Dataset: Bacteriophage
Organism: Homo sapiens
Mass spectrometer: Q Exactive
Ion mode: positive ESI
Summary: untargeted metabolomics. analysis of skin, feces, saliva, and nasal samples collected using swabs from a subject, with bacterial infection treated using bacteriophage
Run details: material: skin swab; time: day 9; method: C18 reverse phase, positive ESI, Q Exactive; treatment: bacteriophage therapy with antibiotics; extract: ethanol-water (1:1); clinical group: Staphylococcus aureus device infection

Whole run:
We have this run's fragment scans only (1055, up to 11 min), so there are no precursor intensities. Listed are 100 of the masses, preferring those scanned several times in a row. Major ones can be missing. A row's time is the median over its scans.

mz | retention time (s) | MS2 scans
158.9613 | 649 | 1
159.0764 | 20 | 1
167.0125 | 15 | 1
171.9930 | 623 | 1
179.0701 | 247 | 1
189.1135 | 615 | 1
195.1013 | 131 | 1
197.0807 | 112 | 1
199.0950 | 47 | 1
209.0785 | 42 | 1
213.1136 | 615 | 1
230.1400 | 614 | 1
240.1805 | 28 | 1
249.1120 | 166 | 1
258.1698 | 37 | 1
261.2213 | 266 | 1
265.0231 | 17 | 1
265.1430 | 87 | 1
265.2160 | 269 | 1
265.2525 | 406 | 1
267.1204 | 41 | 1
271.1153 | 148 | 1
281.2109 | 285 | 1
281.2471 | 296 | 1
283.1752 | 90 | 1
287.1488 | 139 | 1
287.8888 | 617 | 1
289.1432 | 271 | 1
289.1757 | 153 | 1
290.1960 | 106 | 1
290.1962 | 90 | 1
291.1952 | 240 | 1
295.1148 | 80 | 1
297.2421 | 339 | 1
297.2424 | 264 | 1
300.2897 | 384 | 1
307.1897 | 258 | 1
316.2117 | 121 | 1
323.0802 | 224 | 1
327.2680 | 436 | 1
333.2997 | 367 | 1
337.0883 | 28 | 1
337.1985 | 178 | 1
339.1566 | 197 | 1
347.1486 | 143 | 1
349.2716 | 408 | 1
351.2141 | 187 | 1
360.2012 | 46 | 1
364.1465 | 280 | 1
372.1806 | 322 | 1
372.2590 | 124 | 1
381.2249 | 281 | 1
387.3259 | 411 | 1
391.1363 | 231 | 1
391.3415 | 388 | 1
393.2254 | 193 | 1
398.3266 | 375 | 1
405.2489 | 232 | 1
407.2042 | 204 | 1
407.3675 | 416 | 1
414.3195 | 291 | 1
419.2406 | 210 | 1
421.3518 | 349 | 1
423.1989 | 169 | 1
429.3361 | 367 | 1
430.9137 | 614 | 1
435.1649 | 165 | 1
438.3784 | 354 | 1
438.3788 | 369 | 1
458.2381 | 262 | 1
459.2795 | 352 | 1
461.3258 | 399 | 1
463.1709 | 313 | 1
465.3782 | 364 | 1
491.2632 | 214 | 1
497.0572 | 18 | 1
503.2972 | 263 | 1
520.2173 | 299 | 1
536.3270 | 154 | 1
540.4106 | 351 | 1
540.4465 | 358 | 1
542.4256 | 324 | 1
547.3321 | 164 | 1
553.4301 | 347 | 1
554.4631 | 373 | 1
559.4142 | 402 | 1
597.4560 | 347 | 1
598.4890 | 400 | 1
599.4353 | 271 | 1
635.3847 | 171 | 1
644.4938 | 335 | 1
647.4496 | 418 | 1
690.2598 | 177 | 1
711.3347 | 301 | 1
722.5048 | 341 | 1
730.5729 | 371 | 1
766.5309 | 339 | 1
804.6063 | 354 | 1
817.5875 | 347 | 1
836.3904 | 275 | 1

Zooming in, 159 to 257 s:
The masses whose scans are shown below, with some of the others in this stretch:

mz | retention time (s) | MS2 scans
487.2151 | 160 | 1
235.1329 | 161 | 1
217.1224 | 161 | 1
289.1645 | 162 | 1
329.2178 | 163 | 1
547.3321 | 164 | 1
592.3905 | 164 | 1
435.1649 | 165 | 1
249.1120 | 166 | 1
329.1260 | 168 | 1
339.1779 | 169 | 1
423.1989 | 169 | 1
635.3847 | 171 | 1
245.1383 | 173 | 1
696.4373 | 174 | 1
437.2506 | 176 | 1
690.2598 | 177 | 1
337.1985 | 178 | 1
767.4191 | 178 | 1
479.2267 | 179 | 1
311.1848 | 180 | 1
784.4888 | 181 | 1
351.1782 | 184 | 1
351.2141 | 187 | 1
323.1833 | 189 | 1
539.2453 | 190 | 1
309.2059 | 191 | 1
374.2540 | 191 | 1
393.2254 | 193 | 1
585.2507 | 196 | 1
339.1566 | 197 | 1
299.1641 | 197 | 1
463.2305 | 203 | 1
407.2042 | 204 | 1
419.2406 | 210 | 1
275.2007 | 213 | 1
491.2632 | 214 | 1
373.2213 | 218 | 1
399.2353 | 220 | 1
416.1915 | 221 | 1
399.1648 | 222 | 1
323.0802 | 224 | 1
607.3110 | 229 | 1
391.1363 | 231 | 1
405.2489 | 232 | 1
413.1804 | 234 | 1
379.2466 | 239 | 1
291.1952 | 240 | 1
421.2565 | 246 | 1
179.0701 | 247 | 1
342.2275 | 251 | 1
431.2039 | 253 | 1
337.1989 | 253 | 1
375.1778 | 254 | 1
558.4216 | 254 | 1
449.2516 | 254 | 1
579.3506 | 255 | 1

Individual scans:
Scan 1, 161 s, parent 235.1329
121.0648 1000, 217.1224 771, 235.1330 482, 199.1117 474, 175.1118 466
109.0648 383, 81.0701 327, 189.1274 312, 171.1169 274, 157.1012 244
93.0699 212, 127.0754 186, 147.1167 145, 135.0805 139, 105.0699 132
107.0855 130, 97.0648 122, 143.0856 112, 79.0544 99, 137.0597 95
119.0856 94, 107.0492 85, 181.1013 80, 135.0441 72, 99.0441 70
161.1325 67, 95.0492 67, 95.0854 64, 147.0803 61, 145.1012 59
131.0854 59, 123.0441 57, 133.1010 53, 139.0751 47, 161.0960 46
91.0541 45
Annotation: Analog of Rupestonic acid (C=C(C(=O)O)C1CCC(C)C2CC(=O)C(C)=C2C1); mass difference -14.0157, -CH2. Likely C14H18O3, observed as [M+H]+. The link is tentative.
Fragment ions:
79.0544: C6H7+
81.0701: C6H9+
91.0541: C7H7+
93.0699: C7H9+
95.0492: C6H7O+
95.0854: C7H11+
97.0648: C6H9O+
105.0699: C8H9+
107.0492: C7H7O+
107.0855: C8H11+
109.0648: C7H9O+
119.0856: C9H11+
121.0648: C8H9O+
123.0441: C7H7O2+
131.0854: C10H11+
133.1010: C10H13+
135.0805: C9H11O+
139.0751: C8H11O2+
143.0856: C11H11+
145.1012: C11H13+
147.0803: C10H11O+
147.1167: C11H15+
157.1012: C12H13+
161.0960: C11H13O+
161.1325: C12H17+
171.1169: C13H15+
175.1118: C12H15O+
181.1013: C14H13+
189.1274: C13H17O+
199.1117: C14H15O+
217.1224: C14H17O2+
235.1330: C14H19O3+ (precursor)

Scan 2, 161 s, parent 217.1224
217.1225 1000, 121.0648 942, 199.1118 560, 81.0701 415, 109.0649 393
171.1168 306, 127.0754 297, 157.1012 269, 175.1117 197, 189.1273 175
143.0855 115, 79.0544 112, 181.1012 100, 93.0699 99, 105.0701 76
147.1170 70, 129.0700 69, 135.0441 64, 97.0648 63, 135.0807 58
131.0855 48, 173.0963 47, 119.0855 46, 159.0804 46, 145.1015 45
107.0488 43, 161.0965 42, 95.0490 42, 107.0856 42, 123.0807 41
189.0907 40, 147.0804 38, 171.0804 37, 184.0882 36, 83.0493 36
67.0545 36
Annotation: Appears at about the same time as scan 1, and the two masses fit one molecule, C14H18O3, as [M+H]+ there and [M+H-H2O]+ here. That would make the ion C14H17O2+.
Fragment ions:
79.0544: C6H7+
81.0701: C6H9+
93.0699: C7H9+
95.0490: C6H7O+
97.0648: C6H9O+
105.0701: C8H9+
107.0488: C7H7O+
107.0856: C8H11+
109.0649: C7H9O+
119.0855: C9H11+
121.0648: C8H9O+
123.0807: C8H11O+
127.0754: C7H11O2+
129.0700: C10H9+
131.0855: C10H11+
135.0441: C8H7O2+
135.0807: C9H11O+
143.0855: C11H11+
145.1015: C11H13+
147.0804: C10H11O+
147.1170: C11H15+
157.1012: C12H13+
159.0804: C11H11O+
161.0965: C11H13O+
171.1168: C13H15+
173.0963: C12H13O+
175.1117: C12H15O+
181.1012: C14H13+
189.0907: C12H13O2+
189.1273: C13H17O+
199.1118: C14H15O+
217.1225: C14H17O2+ (precursor)

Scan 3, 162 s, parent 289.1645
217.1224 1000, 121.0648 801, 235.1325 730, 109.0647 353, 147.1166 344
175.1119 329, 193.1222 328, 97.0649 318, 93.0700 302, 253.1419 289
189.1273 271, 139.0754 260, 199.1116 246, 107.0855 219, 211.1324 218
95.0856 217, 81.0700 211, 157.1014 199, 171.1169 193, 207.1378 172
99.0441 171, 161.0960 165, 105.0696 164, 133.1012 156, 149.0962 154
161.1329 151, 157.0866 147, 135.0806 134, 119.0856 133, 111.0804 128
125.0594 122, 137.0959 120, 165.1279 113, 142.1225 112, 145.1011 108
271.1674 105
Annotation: Likely formula C14H24O6 ([M+H]+, ion C14H25O6+). (p = 0.97).
Structure candidates for C14H24O6 [M+H]+, most likely first:
3,10-dihydroxy-4,9-dimethyldodec-6-enedioic acid, CC(CC=CCC(C)C(O)CC(=O)O)C(O)CC(=O)O 30%
none of these 70%
Fragment ions:
81.0700: C6H9+
93.0700: C7H9+
95.0856: C7H11+
97.0649: C6H9O+
99.0441: C5H7O2+
105.0696: C8H9+
107.0855: C8H11+
109.0647: C7H9O+
111.0804: C7H11O+
119.0856: C9H11+
121.0648: C8H9O+
125.0594: C7H9O2+
133.1012: C10H13+
135.0806: C9H11O+
137.0959: C9H13O+
139.0754: C8H11O2+
145.1011: C11H13+
147.1166: C11H15+
149.0962: C10H13O+
157.0866: C8H13O3+
157.1014: C12H13+
161.0960: C11H13O+
161.1329: C12H17+
165.1279: C11H17O+
171.1169: C13H15+
175.1119: C12H15O+
189.1273: C13H17O+
193.1222: C12H17O2+
199.1116: C14H15O+
207.1378: C13H19O2+
211.1324: C12H19O3+
217.1224: C14H17O2+
235.1325: C14H19O3+

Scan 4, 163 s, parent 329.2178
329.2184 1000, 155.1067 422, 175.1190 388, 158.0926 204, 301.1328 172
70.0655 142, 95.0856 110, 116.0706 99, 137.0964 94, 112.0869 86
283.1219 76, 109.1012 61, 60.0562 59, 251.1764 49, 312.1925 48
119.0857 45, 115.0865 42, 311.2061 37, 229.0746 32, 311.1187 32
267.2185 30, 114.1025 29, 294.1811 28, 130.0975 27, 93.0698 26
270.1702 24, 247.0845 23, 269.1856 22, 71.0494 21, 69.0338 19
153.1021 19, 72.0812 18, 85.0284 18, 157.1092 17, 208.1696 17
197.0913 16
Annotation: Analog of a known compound (CCCC=CC(=O)NC(CCCNC(=N)N)C(=O)O); mass difference +58.0419, +C3H6O. That gives C15H28N4O4 ([M+H]+). The formula is firmer than the structure.
Fragment ions:
70.0655: C4H8N+
72.0812: C4H10N+
112.0869: C5H10N3+
114.1025: C5H12N3+
115.0865: C5H11N2O+
116.0706: C5H10NO2+
130.0975: C5H12N3O+
137.0964: C9H13O+
155.1067: C9H15O2+
158.0926: C6H12N3O2+
175.1190: C6H15N4O2+
269.1856: C14H25N2O3+
270.1702: C14H24NO4+
312.1925: C15H26N3O4+
329.2184: C15H29N4O4+ (precursor)

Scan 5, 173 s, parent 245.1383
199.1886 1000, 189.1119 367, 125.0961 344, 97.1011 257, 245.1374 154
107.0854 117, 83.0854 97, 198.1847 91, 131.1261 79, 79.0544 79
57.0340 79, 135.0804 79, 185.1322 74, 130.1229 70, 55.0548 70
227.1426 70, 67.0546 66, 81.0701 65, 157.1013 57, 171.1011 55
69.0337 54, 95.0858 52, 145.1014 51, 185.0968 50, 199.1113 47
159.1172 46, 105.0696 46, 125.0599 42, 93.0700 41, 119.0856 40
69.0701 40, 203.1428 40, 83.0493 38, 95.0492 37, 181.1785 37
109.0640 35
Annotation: Best ion formula, uncertain: C12H21O5+. (p = 0.89).
Fragment ions:
55.0548: C4H7+
57.0340: C3H5O+
67.0546: C5H7+
69.0337: C4H5O+
79.0544: C6H7+
81.0701: C6H9+
83.0854: C6H11+
93.0700: C7H9+
95.0858: C7H11+
97.1011: C7H13+
105.0696: C8H9+
107.0854: C8H11+
119.0856: C9H11+
125.0599: C7H9O2+
125.0961: C8H13O+
135.0804: C9H11O+
145.1014: C11H13+
171.1011: C9H15O3+
189.1119: C9H17O4+
245.1374: C12H21O5+ (precursor)

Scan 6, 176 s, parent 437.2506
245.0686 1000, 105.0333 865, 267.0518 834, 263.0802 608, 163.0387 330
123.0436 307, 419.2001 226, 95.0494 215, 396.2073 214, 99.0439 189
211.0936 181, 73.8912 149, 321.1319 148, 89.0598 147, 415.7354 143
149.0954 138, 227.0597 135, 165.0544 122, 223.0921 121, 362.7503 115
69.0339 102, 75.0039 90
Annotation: Fragments with one fitting formula: 99.0439 C5H7O2+, 95.0494 C6H7O+, 89.0598 C4H9O2+, 69.0339 C4H5O+. No formula scored well. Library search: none.

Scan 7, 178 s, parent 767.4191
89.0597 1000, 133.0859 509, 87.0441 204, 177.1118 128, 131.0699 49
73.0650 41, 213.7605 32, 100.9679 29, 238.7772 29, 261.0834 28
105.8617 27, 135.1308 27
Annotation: Fragments with one fitting formula: 133.0859 C6H13O3+, 89.0597 C4H9O2+, 87.0441 C4H7O2+. Commonly read as 133.0859 (polyethylene glycol unit), 89.0597 (polyethylene glycol unit), though other structures fit. No formula scored well. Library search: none.

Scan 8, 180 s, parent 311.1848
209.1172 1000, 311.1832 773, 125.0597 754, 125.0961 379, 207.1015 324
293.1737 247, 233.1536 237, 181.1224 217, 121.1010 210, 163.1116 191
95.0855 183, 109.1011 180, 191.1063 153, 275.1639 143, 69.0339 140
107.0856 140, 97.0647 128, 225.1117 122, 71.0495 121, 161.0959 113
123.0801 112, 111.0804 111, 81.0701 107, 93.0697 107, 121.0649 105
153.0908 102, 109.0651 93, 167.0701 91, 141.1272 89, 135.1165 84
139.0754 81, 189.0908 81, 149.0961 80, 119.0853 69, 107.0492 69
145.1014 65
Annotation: Probably not a sample metabolite as such: calcium adduct ion, CaC11H31N2O5+. (p = 0.59)

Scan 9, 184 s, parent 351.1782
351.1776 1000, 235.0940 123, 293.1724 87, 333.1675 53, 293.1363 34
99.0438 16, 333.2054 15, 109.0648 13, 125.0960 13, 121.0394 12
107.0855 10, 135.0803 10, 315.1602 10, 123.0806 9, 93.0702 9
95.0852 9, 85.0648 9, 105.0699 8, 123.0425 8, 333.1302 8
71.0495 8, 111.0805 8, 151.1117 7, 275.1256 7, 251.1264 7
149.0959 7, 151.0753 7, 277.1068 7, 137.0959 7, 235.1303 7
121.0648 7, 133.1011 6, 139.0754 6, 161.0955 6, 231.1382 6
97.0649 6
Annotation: Likely formula C17H28O6 ([M+Na]+, ion C17H28NaO6+). A better scan would help confirm this. (p = 0.73).
Fragment ions:
71.0495: C4H7O+
85.0648: C5H9O+
93.0702: C7H9+
95.0852: C7H11+
97.0649: C6H9O+
99.0438: C5H7O2+
105.0699: C8H9+
107.0855: C8H11+
109.0648: C7H9O+
111.0805: C7H11O+
121.0648: C8H9O+
123.0425: C5H8NaO2+
123.0806: C8H11O+
125.0960: C8H13O+
133.1011: C10H13+
135.0803: C9H11O+
137.0959: C9H13O+
139.0754: C8H11O2+
149.0959: C10H13O+
151.0753: C9H11O2+
151.1117: C10H15O+
161.0955: C11H13O+
231.1382: C15H19O2+
235.0940: C11H16NaO4+
235.1303: C12H20NaO3+
275.1256: C14H20NaO4+
293.1363: C14H22NaO5+
293.1724: C15H26NaO4+
333.1675: C17H26NaO5+
351.1776: C17H28NaO6+ (precursor)

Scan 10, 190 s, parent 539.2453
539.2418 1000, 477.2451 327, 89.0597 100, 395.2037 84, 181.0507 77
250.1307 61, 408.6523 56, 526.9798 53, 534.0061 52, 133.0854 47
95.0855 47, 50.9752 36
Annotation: Fragments with one fitting formula: 95.0855 C7H11+, 89.0597 C4H9O2+. Commonly read as 89.0597 (polyethylene glycol unit), though other structures fit. No formula scored well. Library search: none.

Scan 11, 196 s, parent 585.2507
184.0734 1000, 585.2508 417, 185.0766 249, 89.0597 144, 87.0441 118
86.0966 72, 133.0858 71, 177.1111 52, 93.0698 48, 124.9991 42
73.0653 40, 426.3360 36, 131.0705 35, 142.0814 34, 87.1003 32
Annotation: Fragments with one fitting formula: 133.0858 C6H13O3+, 89.0597 C4H9O2+, 87.0441 C4H7O2+, 86.0966 C5H12N+. No formula scored well. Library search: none.

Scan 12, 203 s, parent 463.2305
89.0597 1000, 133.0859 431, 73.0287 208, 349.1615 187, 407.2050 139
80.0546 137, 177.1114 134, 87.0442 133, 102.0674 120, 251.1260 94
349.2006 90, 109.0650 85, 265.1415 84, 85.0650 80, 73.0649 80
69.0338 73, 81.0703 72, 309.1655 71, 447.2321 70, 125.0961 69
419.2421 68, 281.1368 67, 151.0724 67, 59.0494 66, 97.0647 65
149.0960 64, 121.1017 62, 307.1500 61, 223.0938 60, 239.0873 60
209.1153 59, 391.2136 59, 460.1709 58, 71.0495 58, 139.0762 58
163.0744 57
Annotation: Fragments with one fitting formula: 149.0960 C10H13O+, 133.0859 C6H13O3+, 125.0961 C8H13O+, 121.1017 C9H13+, 109.0650 C7H9O+, 97.0647 C6H9O+, 89.0597 C4H9O2+, 87.0442 C4H7O2+, 85.0650 C5H9O+, 81.0703 C6H9+, 73.0649 C4H9O+, 73.0287 C3H5O2+, 71.0495 C4H7O+, 69.0338 C4H5O+, 59.0494 C3H7O+. Commonly read as 133.0859 (polyethylene glycol unit), 89.0597 (polyethylene glycol unit), though other structures fit. Ranked ion formulas (unconfirmed): C23H36NaO8+ 0.14. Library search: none.

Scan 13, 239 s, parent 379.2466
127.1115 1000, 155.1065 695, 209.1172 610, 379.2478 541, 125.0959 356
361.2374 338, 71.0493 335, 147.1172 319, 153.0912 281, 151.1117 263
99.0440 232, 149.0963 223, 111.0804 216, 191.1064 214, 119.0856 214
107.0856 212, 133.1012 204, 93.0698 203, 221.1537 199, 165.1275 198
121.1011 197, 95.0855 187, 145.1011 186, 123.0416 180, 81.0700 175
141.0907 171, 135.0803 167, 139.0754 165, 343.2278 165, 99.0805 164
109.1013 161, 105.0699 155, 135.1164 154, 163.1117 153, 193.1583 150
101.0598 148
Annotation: Likely formula C22H34O5 ([M+H]+, ion C22H35O5+). (p = 0.74).
Fragment ions:
71.0493: C4H7O+
81.0700: C6H9+
93.0698: C7H9+
95.0855: C7H11+
99.0440: C5H7O2+
99.0805: C6H11O+
101.0598: C5H9O2+
105.0699: C8H9+
107.0856: C8H11+
109.1013: C8H13+
111.0804: C7H11O+
119.0856: C9H11+
121.1011: C9H13+
125.0959: C8H13O+
127.1115: C8H15O+
133.1012: C10H13+
135.0803: C9H11O+
135.1164: C10H15+
139.0754: C8H11O2+
141.0907: C8H13O2+
145.1011: C11H13+
147.1172: C11H15+
149.0963: C10H13O+
151.1117: C10H15O+
153.0912: C9H13O2+
155.1065: C9H15O2+
163.1117: C11H15O+
165.1275: C11H17O+
191.1064: C12H15O2+
193.1583: C13H21O+
209.1172: C12H17O3+
221.1537: C14H21O2+
343.2278: C22H31O3+
361.2374: C22H33O4+
379.2478: C22H35O5+ (precursor)

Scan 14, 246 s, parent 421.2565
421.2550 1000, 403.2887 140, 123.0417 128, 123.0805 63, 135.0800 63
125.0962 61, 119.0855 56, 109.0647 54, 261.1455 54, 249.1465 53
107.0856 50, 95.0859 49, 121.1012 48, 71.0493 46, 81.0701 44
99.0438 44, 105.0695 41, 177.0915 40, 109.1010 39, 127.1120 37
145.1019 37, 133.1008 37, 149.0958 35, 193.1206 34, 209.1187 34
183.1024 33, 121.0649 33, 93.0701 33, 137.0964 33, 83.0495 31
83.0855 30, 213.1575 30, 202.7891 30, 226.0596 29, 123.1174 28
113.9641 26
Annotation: Fragments with one fitting formula: 149.0958 C10H13O+, 137.0964 C9H13O+, 133.1008 C10H13+, 127.1120 C8H15O+, 125.0962 C8H13O+, 123.1174 C9H15+, 123.0805 C8H11O+, 121.1012 C9H13+, 121.0649 C8H9O+, 119.0855 C9H11+, 109.1010 C8H13+, 109.0647 C7H9O+, 107.0856 C8H11+, 105.0695 C8H9+, 99.0438 C5H7O2+, 95.0859 C7H11+, 93.0701 C7H9+, 83.0855 C6H11+, 83.0495 C5H7O+, 81.0701 C6H9+, 71.0493 C4H7O+. No formula scored well. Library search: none.

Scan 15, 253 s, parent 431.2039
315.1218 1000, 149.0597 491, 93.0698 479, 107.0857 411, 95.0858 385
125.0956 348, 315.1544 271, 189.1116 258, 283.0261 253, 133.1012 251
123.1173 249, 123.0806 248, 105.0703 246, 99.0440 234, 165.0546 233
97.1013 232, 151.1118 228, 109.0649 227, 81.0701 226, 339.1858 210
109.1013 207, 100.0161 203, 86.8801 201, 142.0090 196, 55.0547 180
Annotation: Fragments with one fitting formula: 151.1118 C10H15O+, 133.1012 C10H13+, 123.1173 C9H15+, 123.0806 C8H11O+, 109.1013 C8H13+, 109.0649 C7H9O+, 107.0857 C8H11+, 105.0703 C8H9+, 99.0440 C5H7O2+, 97.1013 C7H13+, 95.0858 C7H11+, 93.0698 C7H9+, 81.0701 C6H9+, 55.0547 C4H7+. No formula scored well. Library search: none.

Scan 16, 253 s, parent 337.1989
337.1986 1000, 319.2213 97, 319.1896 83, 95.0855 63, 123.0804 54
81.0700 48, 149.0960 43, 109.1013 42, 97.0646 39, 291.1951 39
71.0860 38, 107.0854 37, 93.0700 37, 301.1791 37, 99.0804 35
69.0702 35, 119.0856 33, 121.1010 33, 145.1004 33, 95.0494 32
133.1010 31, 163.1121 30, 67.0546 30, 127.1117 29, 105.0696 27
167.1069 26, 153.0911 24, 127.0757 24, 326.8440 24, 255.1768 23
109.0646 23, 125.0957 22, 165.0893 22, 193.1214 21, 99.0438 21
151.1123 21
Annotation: Best ion formula, uncertain: C17H30NaO5+. A better scan would help confirm this. (p = 0.73).
Fragment ions:
67.0546: C5H7+
69.0702: C5H9+
71.0860: C5H11+
81.0700: C6H9+
93.0700: C7H9+
95.0494: C6H7O+
95.0855: C7H11+
97.0646: C6H9O+
99.0438: C5H7O2+
99.0804: C6H11O+
105.0696: C8H9+
107.0854: C8H11+
109.0646: C7H9O+
109.1013: C8H13+
119.0856: C9H11+
121.1010: C9H13+
123.0804: C8H11O+
125.0957: C8H13O+
127.0757: C7H11O2+
127.1117: C8H15O+
133.1010: C10H13+
145.1004: C11H13+
149.0960: C10H13O+
151.1123: C10H15O+
153.0911: C9H13O2+
163.1121: C11H15O+
165.0893: C8H14NaO2+
167.1069: C10H15O2+
193.1214: C12H17O2+
337.1986: C17H30NaO5+ (precursor)

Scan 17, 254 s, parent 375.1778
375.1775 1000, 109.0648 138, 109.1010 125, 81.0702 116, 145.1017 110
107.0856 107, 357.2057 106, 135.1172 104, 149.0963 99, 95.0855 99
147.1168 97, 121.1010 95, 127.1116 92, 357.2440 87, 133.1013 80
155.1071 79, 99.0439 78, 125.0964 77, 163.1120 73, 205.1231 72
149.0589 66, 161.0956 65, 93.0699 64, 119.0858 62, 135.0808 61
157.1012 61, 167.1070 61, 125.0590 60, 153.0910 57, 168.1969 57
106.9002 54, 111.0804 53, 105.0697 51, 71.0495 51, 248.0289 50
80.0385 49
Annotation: Best ion formula, uncertain: C19H28NaO6+. (p = 0.66).
Fragment ions:
71.0495: C4H7O+
81.0702: C6H9+
93.0699: C7H9+
95.0855: C7H11+
99.0439: C5H7O2+
105.0697: C8H9+
107.0856: C8H11+
109.0648: C7H9O+
109.1010: C8H13+
111.0804: C7H11O+
119.0858: C9H11+
121.1010: C9H13+
125.0590: C7H9O2+
125.0964: C8H13O+
127.1116: C8H15O+
133.1013: C10H13+
135.0808: C9H11O+
135.1172: C10H15+
145.1017: C11H13+
147.1168: C11H15+
149.0589: C9H9O2+
149.0963: C10H13O+
153.0910: C9H13O2+
155.1071: C9H15O2+
157.1012: C12H13+
161.0956: C11H13O+
163.1120: C11H15O+
167.1070: C10H15O2+
205.1231: C13H17O2+
248.0289: C10H9NaO6+•
375.1775: C19H28NaO6+ (precursor)

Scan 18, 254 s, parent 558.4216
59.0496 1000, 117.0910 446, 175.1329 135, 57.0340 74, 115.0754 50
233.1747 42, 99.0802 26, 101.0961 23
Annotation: C27H56O10, seen as [M+NH4]+; assigned to PPG (9), CC(O)COC(C)COC(C)COC(C)COC(C)COC(C)COC(C)COC(C)COC(C)CO. (p = 0.97).
Structure candidates for C27H56O10 [M+NH4]+, most likely first:
PPG (9), CC(O)COC(C)COC(C)COC(C)COC(C)COC(C)COC(C)COC(C)COC(C)CO 97%
none of these 3%
Fragment ions:
57.0340: C3H5O+
59.0496: C3H7O+
115.0754: C6H11O2+
117.0910: C6H13O2+
175.1329: C9H19O3+
233.1747: C12H25O4+

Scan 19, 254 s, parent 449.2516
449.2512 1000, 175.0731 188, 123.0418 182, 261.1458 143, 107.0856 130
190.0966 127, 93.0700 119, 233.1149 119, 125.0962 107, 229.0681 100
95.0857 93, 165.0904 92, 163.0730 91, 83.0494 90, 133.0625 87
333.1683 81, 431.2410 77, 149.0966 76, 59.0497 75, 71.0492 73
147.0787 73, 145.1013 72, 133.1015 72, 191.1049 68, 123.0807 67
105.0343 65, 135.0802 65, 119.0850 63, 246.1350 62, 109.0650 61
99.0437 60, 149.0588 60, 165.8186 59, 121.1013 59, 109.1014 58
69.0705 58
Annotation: Best ion formula, uncertain: C23H38NaO7+. (p = 0.59).
Fragment ions:
59.0497: C3H7O+
69.0705: C5H9+
71.0492: C4H7O+
83.0494: C5H7O+
93.0700: C7H9+
95.0857: C7H11+
99.0437: C5H7O2+
105.0343: C7H5O+
107.0856: C8H11+
109.0650: C7H9O+
109.1014: C8H13+
119.0850: C9H11+
121.1013: C9H13+
123.0418: C5H8NaO2+
123.0807: C8H11O+
125.0962: C8H13O+
133.0625: C7H10NaO+
133.1015: C10H13+
135.0802: C9H11O+
145.1013: C11H13+
147.0787: C8H12NaO+
149.0588: C9H9O2+
149.0966: C10H13O+
163.0730: C8H12NaO2+
165.0904: C10H13O2+
175.0731: C9H12NaO2+
191.1049: C10H16NaO2+
229.0681: C8H14NaO6+
233.1149: C12H18NaO3+
261.1458: C14H22NaO3+
333.1683: C17H26NaO5+
431.2410: C23H36NaO6+
449.2512: C23H38NaO7+ (precursor)

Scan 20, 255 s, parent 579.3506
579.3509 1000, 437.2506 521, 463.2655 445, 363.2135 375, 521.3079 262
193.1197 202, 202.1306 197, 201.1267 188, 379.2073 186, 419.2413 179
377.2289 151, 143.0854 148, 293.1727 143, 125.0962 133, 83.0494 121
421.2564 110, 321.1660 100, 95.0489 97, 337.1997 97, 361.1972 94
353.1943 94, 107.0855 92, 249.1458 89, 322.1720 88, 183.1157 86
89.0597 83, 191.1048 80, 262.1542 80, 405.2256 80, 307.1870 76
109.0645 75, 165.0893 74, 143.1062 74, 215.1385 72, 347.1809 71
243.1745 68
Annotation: Elutes with scan 18, and the two masses fit one molecule, C27H56O10, as [M+NH4]+ there and [M+K]+ here. Going by this scan only: Fragments with one fitting formula: 143.0854 C11H11+, 125.0962 C8H13O+, 109.0645 C7H9O+, 107.0855 C8H11+, 95.0489 C6H7O+, 89.0597 C4H9O2+, 83.0494 C5H7O+. Commonly read as 89.0597 (polyethylene glycol unit), though other structures fit. No formula scored well. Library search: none.

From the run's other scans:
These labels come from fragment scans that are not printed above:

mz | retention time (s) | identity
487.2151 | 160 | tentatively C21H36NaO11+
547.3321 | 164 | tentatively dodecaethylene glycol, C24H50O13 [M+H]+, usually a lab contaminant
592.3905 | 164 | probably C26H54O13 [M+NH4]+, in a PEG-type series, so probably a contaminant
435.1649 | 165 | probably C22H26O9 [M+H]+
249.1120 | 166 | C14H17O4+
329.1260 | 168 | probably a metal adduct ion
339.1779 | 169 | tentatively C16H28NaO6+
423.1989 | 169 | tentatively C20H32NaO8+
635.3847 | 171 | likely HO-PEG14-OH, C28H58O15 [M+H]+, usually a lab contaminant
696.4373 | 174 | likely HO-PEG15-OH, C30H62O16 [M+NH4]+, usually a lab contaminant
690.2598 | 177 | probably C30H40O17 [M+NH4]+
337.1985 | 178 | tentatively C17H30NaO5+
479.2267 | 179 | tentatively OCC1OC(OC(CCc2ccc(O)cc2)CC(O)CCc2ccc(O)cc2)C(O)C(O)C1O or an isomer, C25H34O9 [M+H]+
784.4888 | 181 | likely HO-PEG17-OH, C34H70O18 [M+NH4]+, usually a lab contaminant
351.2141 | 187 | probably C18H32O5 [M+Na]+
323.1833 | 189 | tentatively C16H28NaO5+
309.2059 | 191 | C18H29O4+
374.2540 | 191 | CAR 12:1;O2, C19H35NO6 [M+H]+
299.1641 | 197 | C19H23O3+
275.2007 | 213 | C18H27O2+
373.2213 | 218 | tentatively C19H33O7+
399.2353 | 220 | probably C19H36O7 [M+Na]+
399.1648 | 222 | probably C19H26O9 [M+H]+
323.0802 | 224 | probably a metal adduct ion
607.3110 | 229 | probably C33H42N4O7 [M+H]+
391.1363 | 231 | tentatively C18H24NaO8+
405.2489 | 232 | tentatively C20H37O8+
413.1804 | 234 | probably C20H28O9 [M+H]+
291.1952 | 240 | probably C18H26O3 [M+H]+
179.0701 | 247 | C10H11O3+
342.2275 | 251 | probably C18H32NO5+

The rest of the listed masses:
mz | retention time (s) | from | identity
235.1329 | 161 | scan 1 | probably C14H18O3 [M+H]+
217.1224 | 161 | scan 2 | C14H17O2+
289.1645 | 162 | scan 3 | probably C14H24O6 [M+H]+
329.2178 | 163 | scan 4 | probably C15H28N4O4 [M+H]+
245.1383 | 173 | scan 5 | tentatively C12H21O5+
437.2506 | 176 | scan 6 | unknown
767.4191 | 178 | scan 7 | unknown
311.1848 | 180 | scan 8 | probably a calcium adduct ion
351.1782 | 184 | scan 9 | probably C17H28O6 [M+Na]+
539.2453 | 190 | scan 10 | unknown
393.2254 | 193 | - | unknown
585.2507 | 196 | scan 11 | unknown
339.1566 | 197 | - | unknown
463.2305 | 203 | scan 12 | unknown
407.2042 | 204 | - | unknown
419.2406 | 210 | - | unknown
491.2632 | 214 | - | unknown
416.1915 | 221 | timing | probably [M+NH4]+ of the molecule that gives 399.1648 (C19H26O9)
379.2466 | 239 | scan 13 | probably C22H34O5 [M+H]+
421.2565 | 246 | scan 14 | unknown
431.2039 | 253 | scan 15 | unknown
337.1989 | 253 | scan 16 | tentatively C17H30NaO5+
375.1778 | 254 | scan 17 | tentatively C19H28NaO6+
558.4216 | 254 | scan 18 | PPG (9), C27H56O10 [M+NH4]+, usually a lab contaminant
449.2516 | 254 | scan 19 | tentatively C23H38NaO7+
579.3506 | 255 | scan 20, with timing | probably [M+K]+ of the molecule that gives 558.4216 (PPG (9)), usually a lab contaminant

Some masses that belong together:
- At 222 s, 2 masses probably come from one molecule, C19H26O9: 399.1648 [M+H]+ and 416.1915 [M+NH4]+.
- At 254 s, 2 masses probably come from one molecule, PPG (9) (C27H56O10), usually a lab contaminant: 558.4216 [M+NH4]+ and 579.3506 [M+K]+.